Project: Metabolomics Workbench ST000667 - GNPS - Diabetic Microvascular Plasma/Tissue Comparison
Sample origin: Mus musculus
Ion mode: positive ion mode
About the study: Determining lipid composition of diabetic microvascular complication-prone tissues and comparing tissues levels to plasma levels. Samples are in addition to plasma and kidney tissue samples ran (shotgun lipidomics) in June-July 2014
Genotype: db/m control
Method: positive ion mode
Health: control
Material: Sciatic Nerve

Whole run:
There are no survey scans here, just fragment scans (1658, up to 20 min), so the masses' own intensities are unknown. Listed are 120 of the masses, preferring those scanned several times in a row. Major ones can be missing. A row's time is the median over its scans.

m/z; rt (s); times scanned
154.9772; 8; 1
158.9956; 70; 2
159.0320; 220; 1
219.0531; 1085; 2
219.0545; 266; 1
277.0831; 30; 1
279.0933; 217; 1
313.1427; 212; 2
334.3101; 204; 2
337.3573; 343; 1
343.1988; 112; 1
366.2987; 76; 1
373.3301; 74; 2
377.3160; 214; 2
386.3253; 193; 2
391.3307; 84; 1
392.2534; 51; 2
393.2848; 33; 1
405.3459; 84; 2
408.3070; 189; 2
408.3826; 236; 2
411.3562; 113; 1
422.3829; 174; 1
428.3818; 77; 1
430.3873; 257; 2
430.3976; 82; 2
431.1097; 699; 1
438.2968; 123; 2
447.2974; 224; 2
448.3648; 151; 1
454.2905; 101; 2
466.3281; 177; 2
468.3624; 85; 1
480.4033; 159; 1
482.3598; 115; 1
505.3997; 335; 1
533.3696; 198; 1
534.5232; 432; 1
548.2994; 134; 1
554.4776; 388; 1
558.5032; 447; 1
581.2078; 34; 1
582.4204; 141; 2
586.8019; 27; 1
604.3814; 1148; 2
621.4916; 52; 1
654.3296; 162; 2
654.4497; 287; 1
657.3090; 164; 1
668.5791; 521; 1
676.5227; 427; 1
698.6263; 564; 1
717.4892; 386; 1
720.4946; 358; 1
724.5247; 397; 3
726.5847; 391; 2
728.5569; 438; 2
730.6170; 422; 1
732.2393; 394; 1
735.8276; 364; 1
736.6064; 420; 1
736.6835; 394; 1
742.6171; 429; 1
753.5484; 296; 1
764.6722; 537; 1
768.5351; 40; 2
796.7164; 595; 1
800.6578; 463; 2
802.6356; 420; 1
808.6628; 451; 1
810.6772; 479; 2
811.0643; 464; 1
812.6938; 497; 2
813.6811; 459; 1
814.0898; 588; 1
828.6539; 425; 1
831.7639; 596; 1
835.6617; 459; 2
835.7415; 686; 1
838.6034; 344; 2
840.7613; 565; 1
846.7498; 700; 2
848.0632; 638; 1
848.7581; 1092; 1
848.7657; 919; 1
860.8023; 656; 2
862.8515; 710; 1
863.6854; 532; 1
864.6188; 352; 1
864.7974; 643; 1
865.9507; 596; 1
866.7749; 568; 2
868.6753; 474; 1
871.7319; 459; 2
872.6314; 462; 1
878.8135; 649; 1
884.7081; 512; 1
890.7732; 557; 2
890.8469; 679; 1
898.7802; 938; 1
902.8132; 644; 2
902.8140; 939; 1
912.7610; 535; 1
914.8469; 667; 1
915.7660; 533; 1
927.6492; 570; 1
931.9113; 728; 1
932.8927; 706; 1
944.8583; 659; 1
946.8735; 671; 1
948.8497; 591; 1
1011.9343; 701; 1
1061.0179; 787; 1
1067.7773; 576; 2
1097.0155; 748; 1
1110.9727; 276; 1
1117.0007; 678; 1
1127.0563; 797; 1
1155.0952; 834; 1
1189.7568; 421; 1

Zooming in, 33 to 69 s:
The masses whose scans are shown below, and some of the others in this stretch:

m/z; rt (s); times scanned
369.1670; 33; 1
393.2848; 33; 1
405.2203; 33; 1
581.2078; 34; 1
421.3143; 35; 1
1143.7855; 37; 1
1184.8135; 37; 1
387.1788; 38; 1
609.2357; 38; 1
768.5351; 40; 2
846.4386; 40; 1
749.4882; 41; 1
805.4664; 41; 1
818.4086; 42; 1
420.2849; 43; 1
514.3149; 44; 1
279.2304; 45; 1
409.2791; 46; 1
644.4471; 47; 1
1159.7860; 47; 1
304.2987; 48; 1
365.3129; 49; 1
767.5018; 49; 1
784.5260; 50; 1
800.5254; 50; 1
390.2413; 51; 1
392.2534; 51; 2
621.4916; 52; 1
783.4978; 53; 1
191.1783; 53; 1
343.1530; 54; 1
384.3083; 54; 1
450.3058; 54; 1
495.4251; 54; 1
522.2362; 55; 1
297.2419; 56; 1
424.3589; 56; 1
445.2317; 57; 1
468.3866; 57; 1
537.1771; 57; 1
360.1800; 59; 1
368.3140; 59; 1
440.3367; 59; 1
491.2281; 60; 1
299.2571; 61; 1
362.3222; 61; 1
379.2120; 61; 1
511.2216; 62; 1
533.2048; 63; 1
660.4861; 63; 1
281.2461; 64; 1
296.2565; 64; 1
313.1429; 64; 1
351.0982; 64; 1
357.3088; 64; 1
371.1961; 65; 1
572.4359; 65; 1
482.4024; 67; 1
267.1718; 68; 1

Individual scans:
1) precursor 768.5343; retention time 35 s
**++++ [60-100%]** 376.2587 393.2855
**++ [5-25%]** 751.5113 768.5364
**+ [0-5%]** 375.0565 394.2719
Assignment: [2M+NH4]+ of C21H33N3O3; best candidate, uncertain: CC(C)(C)C(=O)Nc1cc(NC(=O)C(C)(C)C)cc(NC(=O)C(C)(C)C)c1. Another ion of the same compound would help confirm this. Confidence 0.61.
Peak formulas, by exact mass: 376.2587: C21H34N3O3+ | 393.2855: C21H37N4O3+ | 751.5113: C42H67N6O6+ loss of NH3 | 768.5364: precursor

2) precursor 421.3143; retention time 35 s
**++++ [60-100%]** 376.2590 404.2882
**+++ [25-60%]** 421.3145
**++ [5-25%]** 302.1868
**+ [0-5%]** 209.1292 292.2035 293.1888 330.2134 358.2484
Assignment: Precursor loses NH3 to 404.2882, C2H7N to 376.2590. Formula candidates: C23H41N4O3+, score 0.87. The first would be C23H40N4O3 as [M+H]+. Assuming C23H41N4O3+: peaks explained: 404.2882 C23H38N3O3+, 376.2590 C21H34N3O3+.

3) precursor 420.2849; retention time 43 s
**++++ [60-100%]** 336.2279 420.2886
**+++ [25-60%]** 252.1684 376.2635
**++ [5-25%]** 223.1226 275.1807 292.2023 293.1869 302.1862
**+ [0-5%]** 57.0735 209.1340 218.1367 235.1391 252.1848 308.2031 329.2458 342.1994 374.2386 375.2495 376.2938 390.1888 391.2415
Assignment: Best ion formula, uncertain: C23H38N3O4+. A better scan would help confirm this. Confidence 0.76.
Peak formulas, by exact mass: 223.1226: C15H15N2+ | 275.1807: C21H23+ | 292.2023: C16H26N3O2+ loss of C7H12O2 | 293.1869: C16H25N2O3+ loss of C7H13NO | 302.1862: C17H24N3O2+ loss of C6H14O2 | 336.2279: C18H30N3O3+ loss of C5H8O | 420.2886: precursor

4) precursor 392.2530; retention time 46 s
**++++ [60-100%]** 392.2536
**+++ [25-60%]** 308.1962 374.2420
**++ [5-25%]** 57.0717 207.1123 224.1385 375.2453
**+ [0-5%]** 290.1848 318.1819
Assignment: Best ion formula, uncertain: C21H34N3O4+. Confidence 0.75.
Peak formulas, by exact mass: 207.1123: C11H15N2O2+ loss of C10H19NO2 | 224.1385: C11H18N3O2+ loss of C10H16O2 | 290.1848: C16H24N3O2+ loss of C5H10O2 | 308.1962: C16H26N3O3+ loss of C5H8O | 374.2420: C21H32N3O3+ loss of H2O | 392.2536: precursor

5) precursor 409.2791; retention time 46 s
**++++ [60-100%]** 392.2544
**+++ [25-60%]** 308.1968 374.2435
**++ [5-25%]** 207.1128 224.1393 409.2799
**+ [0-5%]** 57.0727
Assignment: Best ion formula, uncertain: C21H37N4O4+. Confidence 0.89.
Peak formulas, by exact mass: 207.1128: C11H15N2O2+ | 224.1393: C11H18N3O2+ loss of C10H19NO2 | 308.1968: C16H26N3O3+ loss of C5H11NO | 374.2435: C21H32N3O3+ loss of H2O + NH3 | 392.2544: C21H34N3O4+ loss of NH3 | 409.2799: precursor

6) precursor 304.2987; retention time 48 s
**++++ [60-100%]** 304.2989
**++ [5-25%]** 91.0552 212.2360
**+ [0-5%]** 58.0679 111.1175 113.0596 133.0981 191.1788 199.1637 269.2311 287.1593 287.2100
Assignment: Benzododecinium, CCCCCCCCCCCC[N+](C)(C)Cc1ccccc1 or a close isomer (C21H38N, [M]+). Confidence 0.95.
Peak formulas, by exact mass: 91.0552: C7H7+ | 191.1788: C14H23+ loss of C7H15N | 212.2360: C14H30N+ loss of C7H8 | 304.2989: precursor

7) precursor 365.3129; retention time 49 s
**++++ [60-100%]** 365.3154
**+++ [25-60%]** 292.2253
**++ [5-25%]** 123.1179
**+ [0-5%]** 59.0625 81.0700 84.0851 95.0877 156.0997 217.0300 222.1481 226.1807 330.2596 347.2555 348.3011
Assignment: Ion C22H41N2O2+, likely [M+H]+ of C22H40N2O2; structure open. Confidence 0.97.
Structure candidates for C22H40N2O2 [M+H]+, most likely first: 6% CCC(C)(CC)C1C(=O)N(C2CC(C)(C)NC(C)(C)C2)C(=O)C1C(C)C | 4% CCCCCCCCCC1CC(=O)N(C2CC(C)(C)NC(C)(C)C2)C1=O (in silico) | 90% not listed
Peak formulas, by exact mass: 81.0700: C6H9+ | 123.1179: C9H15+ | 226.1807: C13H24NO2+ loss of C9H17N | 292.2253: C18H30NO2+ loss of C4H11N | 365.3154: precursor

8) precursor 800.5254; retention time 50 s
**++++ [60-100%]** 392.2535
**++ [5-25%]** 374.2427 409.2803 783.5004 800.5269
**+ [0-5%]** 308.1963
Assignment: Best ion formula, uncertain: C42H70N7O8+. Another ion of the same compound would help confirm this. Confidence 0.69.
Peak formulas, by exact mass: 308.1963: C16H26N3O3+ | 374.2427: C21H32N3O3+ | 783.5004: C42H67N6O8+ loss of NH3 | 800.5269: precursor

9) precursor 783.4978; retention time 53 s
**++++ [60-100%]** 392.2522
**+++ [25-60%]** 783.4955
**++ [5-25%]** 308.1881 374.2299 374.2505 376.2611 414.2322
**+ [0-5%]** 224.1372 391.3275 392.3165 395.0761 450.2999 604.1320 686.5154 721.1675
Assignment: Best ion formula, uncertain: C42H67N6O8+. Another ion of the same compound would help confirm this. Confidence 0.51.
Peak formulas, by exact mass: 308.1881: C18H22N5+ | 374.2299: C17H32N3O6+ | 414.2322: C18H32N5O6+ | 783.4955: precursor

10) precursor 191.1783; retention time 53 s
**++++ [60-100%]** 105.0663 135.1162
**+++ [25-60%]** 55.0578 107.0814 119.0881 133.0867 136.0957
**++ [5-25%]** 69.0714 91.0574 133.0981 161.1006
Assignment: Composition C14H23+; not identified further.

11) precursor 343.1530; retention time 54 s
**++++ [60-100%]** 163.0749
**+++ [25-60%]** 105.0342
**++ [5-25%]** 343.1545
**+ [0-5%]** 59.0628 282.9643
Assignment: [M+H]+ of C20H22O5; best candidate, uncertain: Di(propylene glycol) dibenzoate, CC(COCC(C)OC(=O)c1ccccc1)OC(=O)c1ccccc1. Confidence 0.69.
Structure candidates for C20H22O5 [M+H]+, most likely first: 69% Di(propylene glycol) dibenzoate, CC(COCC(C)OC(=O)c1ccccc1)OC(=O)c1ccccc1 | 9% 2-(2-benzoyloxypropoxy)propyl benzoate, CC(COC(=O)c1ccccc1)OCC(C)OC(=O)c1ccccc1 | 8% 3-(3-benzoyloxypropoxy)propyl benzoate, O=C(OCCCOCCCOC(=O)c1ccccc1)c1ccccc1 | 8% 2-(1-benzoyloxypropan-2-yloxy)propyl benzoate, CC(COC(=O)c1ccccc1)OC(C)COC(=O)c1ccccc1 | 6% not listed
Peak formulas, by exact mass: 105.0342: C7H5O+ | 163.0749: C10H11O2+ loss of C10H12O3 | 343.1545: precursor

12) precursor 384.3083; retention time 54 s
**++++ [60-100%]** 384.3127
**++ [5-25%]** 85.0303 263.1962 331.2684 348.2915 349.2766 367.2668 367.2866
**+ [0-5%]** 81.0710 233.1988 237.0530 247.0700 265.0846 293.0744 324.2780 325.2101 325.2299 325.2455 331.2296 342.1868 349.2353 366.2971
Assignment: Best ion formula, uncertain: C22H42NO4+.

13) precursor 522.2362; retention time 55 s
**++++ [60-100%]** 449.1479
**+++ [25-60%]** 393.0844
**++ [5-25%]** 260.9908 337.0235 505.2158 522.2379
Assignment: Formula candidates: C23H40NO10S+, score 0.18.

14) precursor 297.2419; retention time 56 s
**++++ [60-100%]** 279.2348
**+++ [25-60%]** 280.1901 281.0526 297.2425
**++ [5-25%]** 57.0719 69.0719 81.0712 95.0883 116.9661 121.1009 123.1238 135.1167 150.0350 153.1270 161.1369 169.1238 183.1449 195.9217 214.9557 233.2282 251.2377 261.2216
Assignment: Ion C18H33O3+, likely [M+H]+ of C18H32O3; structure open.

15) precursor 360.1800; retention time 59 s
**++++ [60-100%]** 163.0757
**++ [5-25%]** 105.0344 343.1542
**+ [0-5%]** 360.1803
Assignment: Appears at about the same time as scan 11, and the two masses fit one molecule, C20H22O5, as [M+H]+ there and [M+NH4]+ here. [M+NH4]+ of C20H22O5; a weak lead is Di(propylene glycol) dibenzoate, CC(COCC(C)OC(=O)c1ccccc1)OC(=O)c1ccccc1 or something close to it. Confidence 0.58.
Structure candidates for C20H22O5 [M+NH4]+, most likely first: 40% Di(propylene glycol) dibenzoate, CC(COCC(C)OC(=O)c1ccccc1)OC(=O)c1ccccc1 | 8% 3-(3-benzoyloxypropoxy)propyl benzoate, O=C(OCCCOCCCOC(=O)c1ccccc1)c1ccccc1 | 4% 2-(2-benzoyloxypropoxy)propyl benzoate, CC(COC(=O)c1ccccc1)OCC(C)OC(=O)c1ccccc1 | 3% 2-(1-benzoyloxypropan-2-yloxy)propyl benzoate, CC(COC(=O)c1ccccc1)OC(C)COC(=O)c1ccccc1 | 45% not listed
Peak formulas, by exact mass: 105.0344: C7H5O+ | 163.0757: C10H11O2+ loss of C10H15NO3 | 343.1542: C20H23O5+ loss of NH3 | 360.1803: precursor

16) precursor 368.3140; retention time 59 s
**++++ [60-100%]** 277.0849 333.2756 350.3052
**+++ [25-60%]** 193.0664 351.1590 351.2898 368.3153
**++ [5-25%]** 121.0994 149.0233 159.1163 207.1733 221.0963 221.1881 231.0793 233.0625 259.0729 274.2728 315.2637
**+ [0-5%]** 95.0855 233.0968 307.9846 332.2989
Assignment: Composition C22H42NO3+; not identified further.

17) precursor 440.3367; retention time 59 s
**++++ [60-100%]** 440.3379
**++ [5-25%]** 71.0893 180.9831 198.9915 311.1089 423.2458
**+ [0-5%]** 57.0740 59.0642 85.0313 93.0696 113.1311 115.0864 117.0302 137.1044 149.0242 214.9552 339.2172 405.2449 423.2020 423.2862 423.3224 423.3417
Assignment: By mass alone: 115.0864 C5H11N2O+, 93.0696 C7H9+.

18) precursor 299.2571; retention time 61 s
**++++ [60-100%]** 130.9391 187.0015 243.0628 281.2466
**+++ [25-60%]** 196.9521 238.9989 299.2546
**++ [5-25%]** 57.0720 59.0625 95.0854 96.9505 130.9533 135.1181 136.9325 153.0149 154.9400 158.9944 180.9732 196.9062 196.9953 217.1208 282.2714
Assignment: Best ion formula, uncertain: C18H35O3+. Much of the strong signal is not assigned to this ion.

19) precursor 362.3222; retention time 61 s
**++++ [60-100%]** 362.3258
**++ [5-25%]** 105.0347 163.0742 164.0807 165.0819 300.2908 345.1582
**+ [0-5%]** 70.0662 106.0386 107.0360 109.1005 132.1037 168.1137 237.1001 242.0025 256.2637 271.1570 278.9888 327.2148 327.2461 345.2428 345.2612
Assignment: Best ion formula, uncertain: C20H44NO4+.

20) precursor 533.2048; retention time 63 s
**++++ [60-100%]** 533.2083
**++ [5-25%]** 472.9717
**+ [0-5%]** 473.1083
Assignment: Best ion formula, uncertain: C29H35NaO6P+. Another ion of the same compound would help confirm this.

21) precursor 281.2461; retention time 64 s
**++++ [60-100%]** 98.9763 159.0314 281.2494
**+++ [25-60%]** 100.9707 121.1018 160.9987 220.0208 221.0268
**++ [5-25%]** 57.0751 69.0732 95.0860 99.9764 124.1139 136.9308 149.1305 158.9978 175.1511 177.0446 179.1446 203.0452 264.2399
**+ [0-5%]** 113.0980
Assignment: Best ion formula, uncertain: C18H33O2+. Much of the strong signal is not assigned to this ion.

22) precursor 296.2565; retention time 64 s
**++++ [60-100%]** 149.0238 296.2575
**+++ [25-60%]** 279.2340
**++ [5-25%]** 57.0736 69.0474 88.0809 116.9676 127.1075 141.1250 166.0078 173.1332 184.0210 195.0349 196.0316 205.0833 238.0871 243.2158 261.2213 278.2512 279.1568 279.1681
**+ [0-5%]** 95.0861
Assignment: Composition C18H34NO2+; not identified further.

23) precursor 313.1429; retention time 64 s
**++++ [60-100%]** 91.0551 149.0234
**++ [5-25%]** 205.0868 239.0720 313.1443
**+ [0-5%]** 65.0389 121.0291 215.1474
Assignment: Benzyl butyl phthalate, CCCCOC(=O)c1ccccc1C(=O)OCc1ccccc1 or a close isomer (C19H20O4, [M+H]+). Confidence 0.96.
Structure candidates for C19H20O4 [M+H]+, most likely first: 45% Benzyl butyl phthalate, CCCCOC(=O)c1ccccc1C(=O)OCc1ccccc1 | 55% not listed
Peak formulas, by exact mass: 91.0551: C7H7+ | 149.0234: C8H5O3+ loss of C11H16O | 205.0868: C12H13O3+ loss of C7H8O | 313.1443: precursor

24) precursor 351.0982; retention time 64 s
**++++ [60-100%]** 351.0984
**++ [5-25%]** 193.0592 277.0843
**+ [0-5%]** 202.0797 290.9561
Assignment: Comes out with scan 23, and the two masses fit one molecule, C19H20O4, as [M+H]+ there and [M+K]+ here. So this ion is probably C19H20KO4+.

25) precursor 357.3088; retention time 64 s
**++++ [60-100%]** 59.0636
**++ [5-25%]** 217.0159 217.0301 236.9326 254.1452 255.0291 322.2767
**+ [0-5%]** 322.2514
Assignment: Best ion formula, uncertain: C20H41N2O3+. A better scan would help confirm this.

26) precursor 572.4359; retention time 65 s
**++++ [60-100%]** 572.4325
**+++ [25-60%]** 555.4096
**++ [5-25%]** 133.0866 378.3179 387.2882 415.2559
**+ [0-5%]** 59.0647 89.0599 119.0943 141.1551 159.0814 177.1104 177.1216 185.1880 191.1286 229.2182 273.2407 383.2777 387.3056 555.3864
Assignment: Ion C28H62NO10+, likely [M+NH4]+ of C28H58O10; structure open. Confidence 0.84. Likely class: Organooxygen compounds. A better scan would help confirm this.
Structure candidates for C28H58O10 [M+NH4]+, most likely first: 45% CCCCCCCCCCOCCOCCOCCOCCOCCOCCOCCOCCOCCO | 4% CC(C)CCCCCCCOCCOCCOCCOCCOCCOCCOCCOCCOCCO | 51% not listed
Peak formulas, by exact mass: 89.0599: C4H9O2+ | 133.0866: C6H13O3+ | 273.2407: C16H33O3+ | 415.2559: C18H39O10+ loss of C10H23N | 555.4096: C28H59O10+ loss of NH3 | 572.4325: precursor

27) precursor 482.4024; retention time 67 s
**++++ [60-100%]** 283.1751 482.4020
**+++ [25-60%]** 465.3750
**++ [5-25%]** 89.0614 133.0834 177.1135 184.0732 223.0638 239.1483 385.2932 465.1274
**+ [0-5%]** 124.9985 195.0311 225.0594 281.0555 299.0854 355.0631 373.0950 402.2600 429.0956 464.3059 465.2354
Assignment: Composition C25H56NO7+; not identified further. A better scan would help confirm this.

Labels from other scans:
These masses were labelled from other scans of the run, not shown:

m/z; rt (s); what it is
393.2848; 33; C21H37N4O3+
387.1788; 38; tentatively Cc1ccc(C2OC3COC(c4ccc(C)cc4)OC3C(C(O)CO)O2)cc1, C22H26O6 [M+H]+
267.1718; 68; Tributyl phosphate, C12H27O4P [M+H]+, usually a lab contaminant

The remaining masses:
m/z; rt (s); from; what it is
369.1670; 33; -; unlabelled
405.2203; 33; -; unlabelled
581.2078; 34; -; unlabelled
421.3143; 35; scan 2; unlabelled
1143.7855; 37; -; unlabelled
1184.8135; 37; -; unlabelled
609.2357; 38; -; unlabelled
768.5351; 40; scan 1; tentatively CC(C)(C)C(=O)Nc1cc(NC(=O)C(C)(C)C)cc(NC(=O)C(C)(C)C)c1, C21H33N3O3 [2M+NH4]+, usually a lab contaminant
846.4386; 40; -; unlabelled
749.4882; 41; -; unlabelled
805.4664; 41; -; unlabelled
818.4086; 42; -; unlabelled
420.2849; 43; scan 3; tentatively C23H38N3O4+
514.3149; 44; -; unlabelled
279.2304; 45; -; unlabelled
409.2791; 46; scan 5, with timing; tentatively C21H37N4O4+, though it may just be [M+2Na-H]+ of the molecule that gives 365.3129 (C22H40N2O2)
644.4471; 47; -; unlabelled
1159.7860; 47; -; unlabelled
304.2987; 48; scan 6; Benzododecinium or an isomer, C21H38N [M]+, usually a lab contaminant
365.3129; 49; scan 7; probably C22H40N2O2 [M+H]+
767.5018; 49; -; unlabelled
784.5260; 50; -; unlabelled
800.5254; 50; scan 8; tentatively C42H70N7O8+
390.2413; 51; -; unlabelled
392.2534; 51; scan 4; tentatively C21H34N3O4+
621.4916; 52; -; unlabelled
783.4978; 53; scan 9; tentatively C42H67N6O8+
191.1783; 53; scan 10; probably C14H23+
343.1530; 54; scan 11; tentatively Di(propylene glycol) dibenzoate, C20H22O5 [M+H]+, usually a lab contaminant
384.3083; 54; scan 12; tentatively C22H42NO4+
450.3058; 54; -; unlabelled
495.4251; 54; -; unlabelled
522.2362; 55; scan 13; unlabelled
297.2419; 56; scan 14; probably C18H32O3 [M+H]+
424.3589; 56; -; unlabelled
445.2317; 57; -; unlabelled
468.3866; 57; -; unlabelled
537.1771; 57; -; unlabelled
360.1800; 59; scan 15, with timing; probably [M+NH4]+ of the molecule that gives 343.1530 (tentatively Di(propylene glycol) dibenzoate), usually a lab contaminant
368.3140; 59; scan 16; probably C22H42NO3+
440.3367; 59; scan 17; unlabelled
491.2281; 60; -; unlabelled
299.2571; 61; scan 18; tentatively C18H35O3+ (the spectrum may be mixed)
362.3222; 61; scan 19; tentatively C20H44NO4+
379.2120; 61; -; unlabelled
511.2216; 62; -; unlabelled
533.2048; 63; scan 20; tentatively C29H35NaO6P+
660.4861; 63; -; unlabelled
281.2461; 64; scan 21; tentatively C18H33O2+ (the spectrum may be mixed)
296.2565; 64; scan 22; probably C18H34NO2+
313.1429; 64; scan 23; Benzyl butyl phthalate or an isomer, C19H20O4 [M+H]+, usually a lab contaminant
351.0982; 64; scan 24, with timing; probably [M+K]+ of the molecule that gives 313.1429 (Benzyl butyl phthalate or an isomer), usually a lab contaminant
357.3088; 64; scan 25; tentatively C20H41N2O3+
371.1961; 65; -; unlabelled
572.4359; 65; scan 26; probably C28H58O10 [M+NH4]+
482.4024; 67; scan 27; probably C25H56NO7+

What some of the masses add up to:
- At 54 s, 2 masses probably come from one molecule, tentatively Di(propylene glycol) dibenzoate (C20H22O5), usually a lab contaminant: 343.1530 [M+H]+ and 360.1800 [M+NH4]+.
- At 64 s, 2 masses probably come from one molecule, Benzyl butyl phthalate or an isomer (C19H20O4), usually a lab contaminant: 313.1429 [M+H]+ and 351.0982 [M+K]+.